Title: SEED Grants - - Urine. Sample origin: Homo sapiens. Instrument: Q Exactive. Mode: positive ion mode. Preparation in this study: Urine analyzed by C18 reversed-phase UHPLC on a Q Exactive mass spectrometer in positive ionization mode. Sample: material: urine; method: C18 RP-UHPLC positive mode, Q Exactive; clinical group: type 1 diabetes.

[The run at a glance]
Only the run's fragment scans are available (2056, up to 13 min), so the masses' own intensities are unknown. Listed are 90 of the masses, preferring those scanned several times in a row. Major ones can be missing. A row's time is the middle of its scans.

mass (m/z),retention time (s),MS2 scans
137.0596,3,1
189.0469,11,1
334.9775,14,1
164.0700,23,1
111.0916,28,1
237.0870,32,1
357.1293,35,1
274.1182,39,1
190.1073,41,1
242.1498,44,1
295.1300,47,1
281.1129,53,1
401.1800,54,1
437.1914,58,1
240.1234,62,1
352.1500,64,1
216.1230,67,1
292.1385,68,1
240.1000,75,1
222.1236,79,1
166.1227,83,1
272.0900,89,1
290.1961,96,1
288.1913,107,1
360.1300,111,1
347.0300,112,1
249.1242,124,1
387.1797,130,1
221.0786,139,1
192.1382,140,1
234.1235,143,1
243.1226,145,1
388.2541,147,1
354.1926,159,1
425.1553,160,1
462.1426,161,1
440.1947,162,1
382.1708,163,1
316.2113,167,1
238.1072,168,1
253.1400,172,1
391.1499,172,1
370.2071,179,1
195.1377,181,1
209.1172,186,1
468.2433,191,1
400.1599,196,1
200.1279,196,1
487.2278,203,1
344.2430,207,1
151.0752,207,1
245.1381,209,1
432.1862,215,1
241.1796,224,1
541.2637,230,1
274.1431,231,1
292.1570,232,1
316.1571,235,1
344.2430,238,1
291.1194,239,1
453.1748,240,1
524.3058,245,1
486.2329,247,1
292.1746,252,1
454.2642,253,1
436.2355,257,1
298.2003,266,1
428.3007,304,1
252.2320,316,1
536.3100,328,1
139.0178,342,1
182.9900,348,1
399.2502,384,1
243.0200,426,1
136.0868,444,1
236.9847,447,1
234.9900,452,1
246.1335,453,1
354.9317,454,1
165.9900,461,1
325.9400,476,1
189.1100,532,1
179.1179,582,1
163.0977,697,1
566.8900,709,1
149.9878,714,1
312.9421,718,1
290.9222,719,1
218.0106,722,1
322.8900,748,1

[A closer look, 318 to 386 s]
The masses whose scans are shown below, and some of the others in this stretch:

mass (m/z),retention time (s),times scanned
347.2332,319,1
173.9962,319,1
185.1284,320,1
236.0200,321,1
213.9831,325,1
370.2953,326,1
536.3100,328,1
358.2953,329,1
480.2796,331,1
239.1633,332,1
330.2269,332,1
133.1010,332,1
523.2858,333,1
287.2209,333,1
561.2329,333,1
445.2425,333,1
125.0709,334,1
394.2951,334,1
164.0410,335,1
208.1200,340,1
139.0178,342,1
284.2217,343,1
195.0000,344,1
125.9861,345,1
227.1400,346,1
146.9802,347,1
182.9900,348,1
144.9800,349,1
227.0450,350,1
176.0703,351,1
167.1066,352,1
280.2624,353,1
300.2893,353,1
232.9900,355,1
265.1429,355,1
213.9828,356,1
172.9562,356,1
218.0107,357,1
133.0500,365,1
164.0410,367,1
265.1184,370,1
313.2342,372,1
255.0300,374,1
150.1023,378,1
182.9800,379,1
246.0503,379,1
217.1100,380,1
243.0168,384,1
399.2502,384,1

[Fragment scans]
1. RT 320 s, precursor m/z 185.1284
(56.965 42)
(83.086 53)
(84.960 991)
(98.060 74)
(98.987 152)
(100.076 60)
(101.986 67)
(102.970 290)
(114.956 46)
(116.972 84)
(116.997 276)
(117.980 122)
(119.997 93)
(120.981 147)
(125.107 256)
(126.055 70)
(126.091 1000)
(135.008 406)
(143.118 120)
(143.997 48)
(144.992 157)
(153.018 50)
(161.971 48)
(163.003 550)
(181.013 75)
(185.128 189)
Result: C9H17N2O2+; most likely C9H16N2O2 as [M+H]+. No structure assigned. Much of the strong signal is not assigned to this ion.

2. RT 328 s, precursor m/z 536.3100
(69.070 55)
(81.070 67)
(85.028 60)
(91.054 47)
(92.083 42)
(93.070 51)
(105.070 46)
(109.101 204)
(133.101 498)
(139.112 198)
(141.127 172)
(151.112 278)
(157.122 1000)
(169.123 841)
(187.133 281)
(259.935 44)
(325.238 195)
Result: Low-mass fragments fit 169.123 C10H17O2+, 157.122 C9H17O2+, 151.112 C10H15O+, 141.127 C9H17O+, 139.112 C9H15O+, 133.101 C10H13+, 109.101 C8H13+, 93.070 C7H9+, 85.028 C4H5O2+, 81.070 C6H9+, 69.070 C5H9+. No formula scored well. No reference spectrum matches.

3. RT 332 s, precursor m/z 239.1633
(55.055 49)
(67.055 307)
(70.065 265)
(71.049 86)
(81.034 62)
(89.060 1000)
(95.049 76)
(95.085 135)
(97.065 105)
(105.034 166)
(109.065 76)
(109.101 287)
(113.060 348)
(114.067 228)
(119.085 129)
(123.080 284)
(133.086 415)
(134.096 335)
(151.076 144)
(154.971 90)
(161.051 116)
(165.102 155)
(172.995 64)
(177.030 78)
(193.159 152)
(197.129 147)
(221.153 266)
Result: Neutral losses: H2O to 221.153, CH2O2 to 193.159. Low-mass fragments fit 165.102 C9H13N2O+, 151.076 C9H11O2+, 133.086 C6H13O3+, 123.080 C8H11O+, 119.085 C9H11+, 113.060 C6H9O2+, 109.101 C8H13+, 109.065 C7H9O+, 97.065 C6H9O+, 95.085 C7H11+, 95.049 C6H7O+, 89.060 C4H9O2+, 81.034 C5H5O+, 71.049 C4H7O+, 67.055 C5H7+. Commonly read as 133.086 (polyethylene glycol unit), 89.060 (polyethylene glycol unit), though other structures fit. No formula scored well. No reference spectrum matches.

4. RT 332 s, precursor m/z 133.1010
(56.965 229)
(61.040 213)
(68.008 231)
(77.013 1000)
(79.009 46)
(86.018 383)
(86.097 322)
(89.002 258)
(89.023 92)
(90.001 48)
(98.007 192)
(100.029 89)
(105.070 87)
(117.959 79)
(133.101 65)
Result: Low-mass fragments fit 105.070 C8H9+. No formula scored well. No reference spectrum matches.

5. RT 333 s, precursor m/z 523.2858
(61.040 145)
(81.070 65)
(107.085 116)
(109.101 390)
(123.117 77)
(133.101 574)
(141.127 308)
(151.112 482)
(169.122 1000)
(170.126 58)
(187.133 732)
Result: Tentative formulas, best first: C23H43N2O11+, score 0.72; C35H39O4+, score 0.09. Assuming C23H43N2O11+: fragments: 187.133 C10H19O3+, 169.122 C10H17O2+, 151.112 C10H15O+, 141.127 C9H17O+, 133.101 C10H13+, 123.117 C9H15+, 109.101 C8H13+, 107.085 C8H11+, 81.070 C6H9+. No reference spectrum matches.

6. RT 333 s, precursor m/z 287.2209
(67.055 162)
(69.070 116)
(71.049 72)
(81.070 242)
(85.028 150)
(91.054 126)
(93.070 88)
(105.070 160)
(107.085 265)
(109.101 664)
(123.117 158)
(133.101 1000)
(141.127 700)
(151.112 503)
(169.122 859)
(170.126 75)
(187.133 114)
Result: C16H31O4+; most likely C16H30O4 as [M+H]+. No structure assigned. (p = 0.78).
Peaks:
- 187.133 = C10H19O3+
- 169.122 = C10H17O2+
- 151.112 = C10H15O+
- 141.127 = C9H17O+
- 133.101 = C10H13+
- 123.117 = C9H15+
- 109.101 = C8H13+
- 107.085 = C8H11+
- 105.070 = C8H9+
- 93.070 = C7H9+
- 91.054 = C7H7+
- 85.028 = C4H5O2+
- 81.070 = C6H9+
- 71.049 = C4H7O+
- 69.070 = C5H9+
- 67.055 = C5H7+

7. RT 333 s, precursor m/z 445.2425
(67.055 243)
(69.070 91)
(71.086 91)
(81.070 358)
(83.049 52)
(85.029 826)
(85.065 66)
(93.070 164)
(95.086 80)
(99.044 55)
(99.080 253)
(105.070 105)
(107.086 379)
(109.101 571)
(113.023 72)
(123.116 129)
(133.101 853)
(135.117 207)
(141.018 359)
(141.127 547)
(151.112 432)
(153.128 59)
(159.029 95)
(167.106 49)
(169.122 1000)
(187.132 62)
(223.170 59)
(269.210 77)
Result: Tentative formulas, best first: C22H37O9+, score 0.81. Assuming C22H37O9+: fragment formulas: 269.210 C16H29O3+, 187.132 C10H19O3+, 169.122 C10H17O2+, 167.106 C10H15O2+, 159.029 C6H7O5+, 153.128 C10H17O+, 151.112 C10H15O+, 141.127 C9H17O+, 141.018 C6H5O4+, 135.117 C10H15+, 133.101 C10H13+, 123.116 C9H15+, 113.023 C5H5O3+, 109.101 C8H13+, 107.086 C8H11+, 105.070 C8H9+, 99.080 C6H11O+, 99.044 C5H7O2+, 95.086 C7H11+, 93.070 C7H9+, 85.065 C5H9O+, 85.029 C4H5O2+, 83.049 C5H7O+, 81.070 C6H9+, 71.086 C5H11+, 69.070 C5H9+, 67.055 C5H7+. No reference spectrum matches.

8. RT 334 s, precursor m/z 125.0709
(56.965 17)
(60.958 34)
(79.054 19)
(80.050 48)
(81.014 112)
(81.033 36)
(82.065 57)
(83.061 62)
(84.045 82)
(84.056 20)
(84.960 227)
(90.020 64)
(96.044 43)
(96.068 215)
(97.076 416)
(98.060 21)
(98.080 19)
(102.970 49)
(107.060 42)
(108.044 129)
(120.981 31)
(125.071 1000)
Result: C6H9N2O+; most likely C6H8N2O as [M+H]+. No structure assigned. (p = 0.81).
Peaks:
- 125.071 = C6H9N2O+ precursor
- 108.044 = C6H6NO+
- 107.060 = C6H7N2+
- 98.060 = C5H8NO+
- 97.076 = C5H9N2+
- 96.044 = C5H6NO+
- 84.045 = C4H6NO+
- 83.061 = C4H7N2+
- 82.065 = C5H8N+
- 81.033 = C5H5O+
- 80.050 = C5H6N+

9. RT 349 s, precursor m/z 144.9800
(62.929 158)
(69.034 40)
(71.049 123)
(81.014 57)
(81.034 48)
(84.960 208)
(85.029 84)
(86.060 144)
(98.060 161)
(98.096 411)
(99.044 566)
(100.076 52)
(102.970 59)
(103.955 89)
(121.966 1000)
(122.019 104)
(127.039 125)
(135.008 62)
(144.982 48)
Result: Reads as inorganic or metal-containing ion. A better scan would help confirm this. (p = 0.78)

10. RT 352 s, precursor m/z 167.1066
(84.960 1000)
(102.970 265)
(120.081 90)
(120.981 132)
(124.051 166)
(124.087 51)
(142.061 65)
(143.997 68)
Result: Best ion formula, uncertain: C10H15O2+. The call may need more than this one scan. Much of the strong signal is not assigned to this ion.

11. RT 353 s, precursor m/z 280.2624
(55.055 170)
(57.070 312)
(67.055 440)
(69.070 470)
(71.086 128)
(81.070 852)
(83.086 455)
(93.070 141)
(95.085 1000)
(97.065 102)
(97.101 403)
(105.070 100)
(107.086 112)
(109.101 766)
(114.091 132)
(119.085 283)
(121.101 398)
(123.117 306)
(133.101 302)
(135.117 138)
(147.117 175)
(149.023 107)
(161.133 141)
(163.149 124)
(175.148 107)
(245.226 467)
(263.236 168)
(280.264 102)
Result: Ion formula C18H34NO+; adduct and structure open. (p = 1.00). Class: Fatty Acyls.
Peaks:
- 280.264 = C18H34NO+ precursor
- 263.236 = C18H31O+
- 245.226 = C18H29+
- 163.149 = C12H19+
- 147.117 = C11H15+
- 135.117 = C10H15+
- 133.101 = C10H13+
- 123.117 = C9H15+
- 121.101 = C9H13+
- 119.085 = C9H11+
- 114.091 = C6H12NO+
- 109.101 = C8H13+
- 107.086 = C8H11+
- 105.070 = C8H9+
- 97.101 = C7H13+
- 97.065 = C6H9O+
- 95.085 = C7H11+
- 93.070 = C7H9+
- 83.086 = C6H11+
- 81.070 = C6H9+
- 71.086 = C5H11+
- 69.070 = C5H9+
- 67.055 = C5H7+
- 57.070 = C4H9+
- 55.055 = C4H7+

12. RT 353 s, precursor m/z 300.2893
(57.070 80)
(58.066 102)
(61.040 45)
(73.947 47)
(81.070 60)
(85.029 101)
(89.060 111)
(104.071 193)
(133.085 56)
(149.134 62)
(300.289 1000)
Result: C18H38NO2+; most likely C18H37NO2 as [M+H]+. No structure assigned. (p = 0.74).
Peaks:
- 300.289 = C18H38NO2+ precursor
- 104.071 = C4H10NO2+
- 85.029 = C4H5O2+
- 81.070 = C6H9+
- 58.066 = C3H8N+
- 57.070 = C4H9+

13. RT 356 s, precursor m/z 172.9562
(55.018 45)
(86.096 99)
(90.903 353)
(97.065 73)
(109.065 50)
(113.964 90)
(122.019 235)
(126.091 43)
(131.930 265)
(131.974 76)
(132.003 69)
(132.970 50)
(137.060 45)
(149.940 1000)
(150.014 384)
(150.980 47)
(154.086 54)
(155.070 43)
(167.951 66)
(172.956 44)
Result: Likely iron adduct ion: FeC4H6N2Cl+. (p = 0.91)

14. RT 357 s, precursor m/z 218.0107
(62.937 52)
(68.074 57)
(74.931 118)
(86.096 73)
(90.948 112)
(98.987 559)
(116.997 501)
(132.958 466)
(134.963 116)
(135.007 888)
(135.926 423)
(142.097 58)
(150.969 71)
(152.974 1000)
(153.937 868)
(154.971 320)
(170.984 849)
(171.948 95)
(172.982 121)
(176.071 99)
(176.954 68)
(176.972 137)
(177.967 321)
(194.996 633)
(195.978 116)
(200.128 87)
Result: Reads as inorganic or metal-containing ion. (p = 0.65)

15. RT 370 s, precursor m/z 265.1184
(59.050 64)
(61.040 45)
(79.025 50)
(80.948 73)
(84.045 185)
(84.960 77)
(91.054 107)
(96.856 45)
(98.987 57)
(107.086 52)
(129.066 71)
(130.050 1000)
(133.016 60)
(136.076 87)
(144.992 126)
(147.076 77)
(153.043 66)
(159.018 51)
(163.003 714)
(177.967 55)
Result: Phenylacetylglutamine, NC(=O)CCC(NC(=O)Cc1ccccc1)C(=O)O; C13H16N2O4, [M+H]+. No standard was run. (p = 0.91). Class: Carboxylic acids and derivatives.
Peaks:
- 147.076 = C5H11N2O3+ (*NC(CCC(N)=O)C(=O)O)
- 136.076 = C8H10NO+ (*NC(=O)Cc1ccccc1)
- 130.050 = C5H8NO3+ (*C(CCC(N)=O)C(=O)O)
- 129.066 = C5H9N2O2+
- 107.086 = C8H11+
- 91.054 = C7H7+ benzyl/tropylium
- 84.045 = C4H6NO+
- 59.050 = C3H7O+
Structure candidates for C13H16N2O4 [M+H]+, most likely first:
- Phenylacetylglutamine, NC(=O)CCC(NC(=O)Cc1ccccc1)C(=O)O 0.91
- none of these 0.09

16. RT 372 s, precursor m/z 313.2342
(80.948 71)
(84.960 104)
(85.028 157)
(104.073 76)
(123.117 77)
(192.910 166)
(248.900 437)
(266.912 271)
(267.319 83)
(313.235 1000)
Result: Low-mass fragments fit 85.028 C4H5O2+. No formula scored well. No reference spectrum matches.

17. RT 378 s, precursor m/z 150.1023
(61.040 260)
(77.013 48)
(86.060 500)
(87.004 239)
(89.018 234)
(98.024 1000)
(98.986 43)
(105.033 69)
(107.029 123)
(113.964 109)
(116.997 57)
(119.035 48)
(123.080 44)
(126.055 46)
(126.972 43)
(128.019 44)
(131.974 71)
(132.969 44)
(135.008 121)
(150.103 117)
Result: Best ion formula, uncertain: C8H12N3+. The call may need more than this one scan. Much of the strong signal is not assigned to this ion.

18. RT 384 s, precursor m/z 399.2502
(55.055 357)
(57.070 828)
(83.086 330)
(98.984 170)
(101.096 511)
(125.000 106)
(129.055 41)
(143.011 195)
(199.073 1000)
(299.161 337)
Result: Tri(butoxyethyl)phosphate, CCCCOCCOP(=O)(OCCOCCCC)OCCOCCCC; C18H39O7P, [M+H]+. No standard was run. (p = 0.97). Class: Organic phosphoric acids and derivatives.
Peaks:
- 299.161 = C12H28O6P+ (*OP(=O)(OCCOCCCC)OCCOCCCC)
- 199.073 = C6H16O5P+
- 143.011 = C2H8O5P+
- 129.055 = C6H9O3+
- 125.000 = C2H6O4P+
- 101.096 = C6H13O+ (*CCOCCCC)
- 98.984 = H4O4P+
- 83.086 = C6H11+
- 57.070 = C4H9+ (*CCCC)
- 55.055 = C4H7+
Structure candidates for C18H39O7P [M+H]+, most likely first:
- Tri(butoxyethyl)phosphate, CCCCOCCOP(=O)(OCCOCCCC)OCCOCCCC 0.97
- none of these 0.03

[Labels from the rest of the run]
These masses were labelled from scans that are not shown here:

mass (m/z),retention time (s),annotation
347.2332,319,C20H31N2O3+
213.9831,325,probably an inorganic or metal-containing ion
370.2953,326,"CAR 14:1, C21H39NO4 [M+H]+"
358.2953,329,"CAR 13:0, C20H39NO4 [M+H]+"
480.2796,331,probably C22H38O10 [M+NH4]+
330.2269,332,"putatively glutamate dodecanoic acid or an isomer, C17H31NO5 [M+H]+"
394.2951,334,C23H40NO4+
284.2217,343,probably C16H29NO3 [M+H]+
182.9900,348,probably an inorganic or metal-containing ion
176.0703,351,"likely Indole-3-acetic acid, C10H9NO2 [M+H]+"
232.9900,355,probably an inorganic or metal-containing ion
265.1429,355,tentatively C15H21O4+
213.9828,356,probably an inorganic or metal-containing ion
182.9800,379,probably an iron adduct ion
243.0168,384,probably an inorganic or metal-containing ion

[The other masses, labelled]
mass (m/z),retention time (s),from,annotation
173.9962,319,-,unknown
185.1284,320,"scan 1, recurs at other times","probably C9H16N2O2 [M+H]+ (the spectrum may be mixed) (perhaps background, or a peak's tail)"
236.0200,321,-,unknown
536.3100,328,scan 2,unknown
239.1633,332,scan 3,unknown
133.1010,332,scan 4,unknown
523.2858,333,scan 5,unknown
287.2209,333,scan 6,probably C16H30O4 [M+H]+
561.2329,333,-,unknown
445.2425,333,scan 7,unknown
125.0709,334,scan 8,probably C6H8N2O [M+H]+
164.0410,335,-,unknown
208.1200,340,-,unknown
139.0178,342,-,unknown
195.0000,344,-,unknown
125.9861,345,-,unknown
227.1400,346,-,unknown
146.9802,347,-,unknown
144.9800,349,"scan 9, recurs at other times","probably an inorganic or metal-containing ion (perhaps background, or a peak's tail)"
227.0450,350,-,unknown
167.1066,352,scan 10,tentatively C10H15O2+ (the spectrum may be mixed)
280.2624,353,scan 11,C18H34NO+
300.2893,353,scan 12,probably C18H37NO2 [M+H]+
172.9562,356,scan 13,probably an iron adduct ion
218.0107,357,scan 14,probably an inorganic or metal-containing ion
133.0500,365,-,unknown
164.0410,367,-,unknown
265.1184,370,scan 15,"Phenylacetylglutamine, C13H16N2O4 [M+H]+"
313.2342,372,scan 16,unknown
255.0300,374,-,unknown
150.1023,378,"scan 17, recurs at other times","tentatively C8H12N3+ (the spectrum may be mixed) (perhaps background, or a peak's tail)"
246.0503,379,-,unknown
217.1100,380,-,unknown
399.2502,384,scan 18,"Tri(butoxyethyl)phosphate, C18H39O7P [M+H]+, usually a lab contaminant"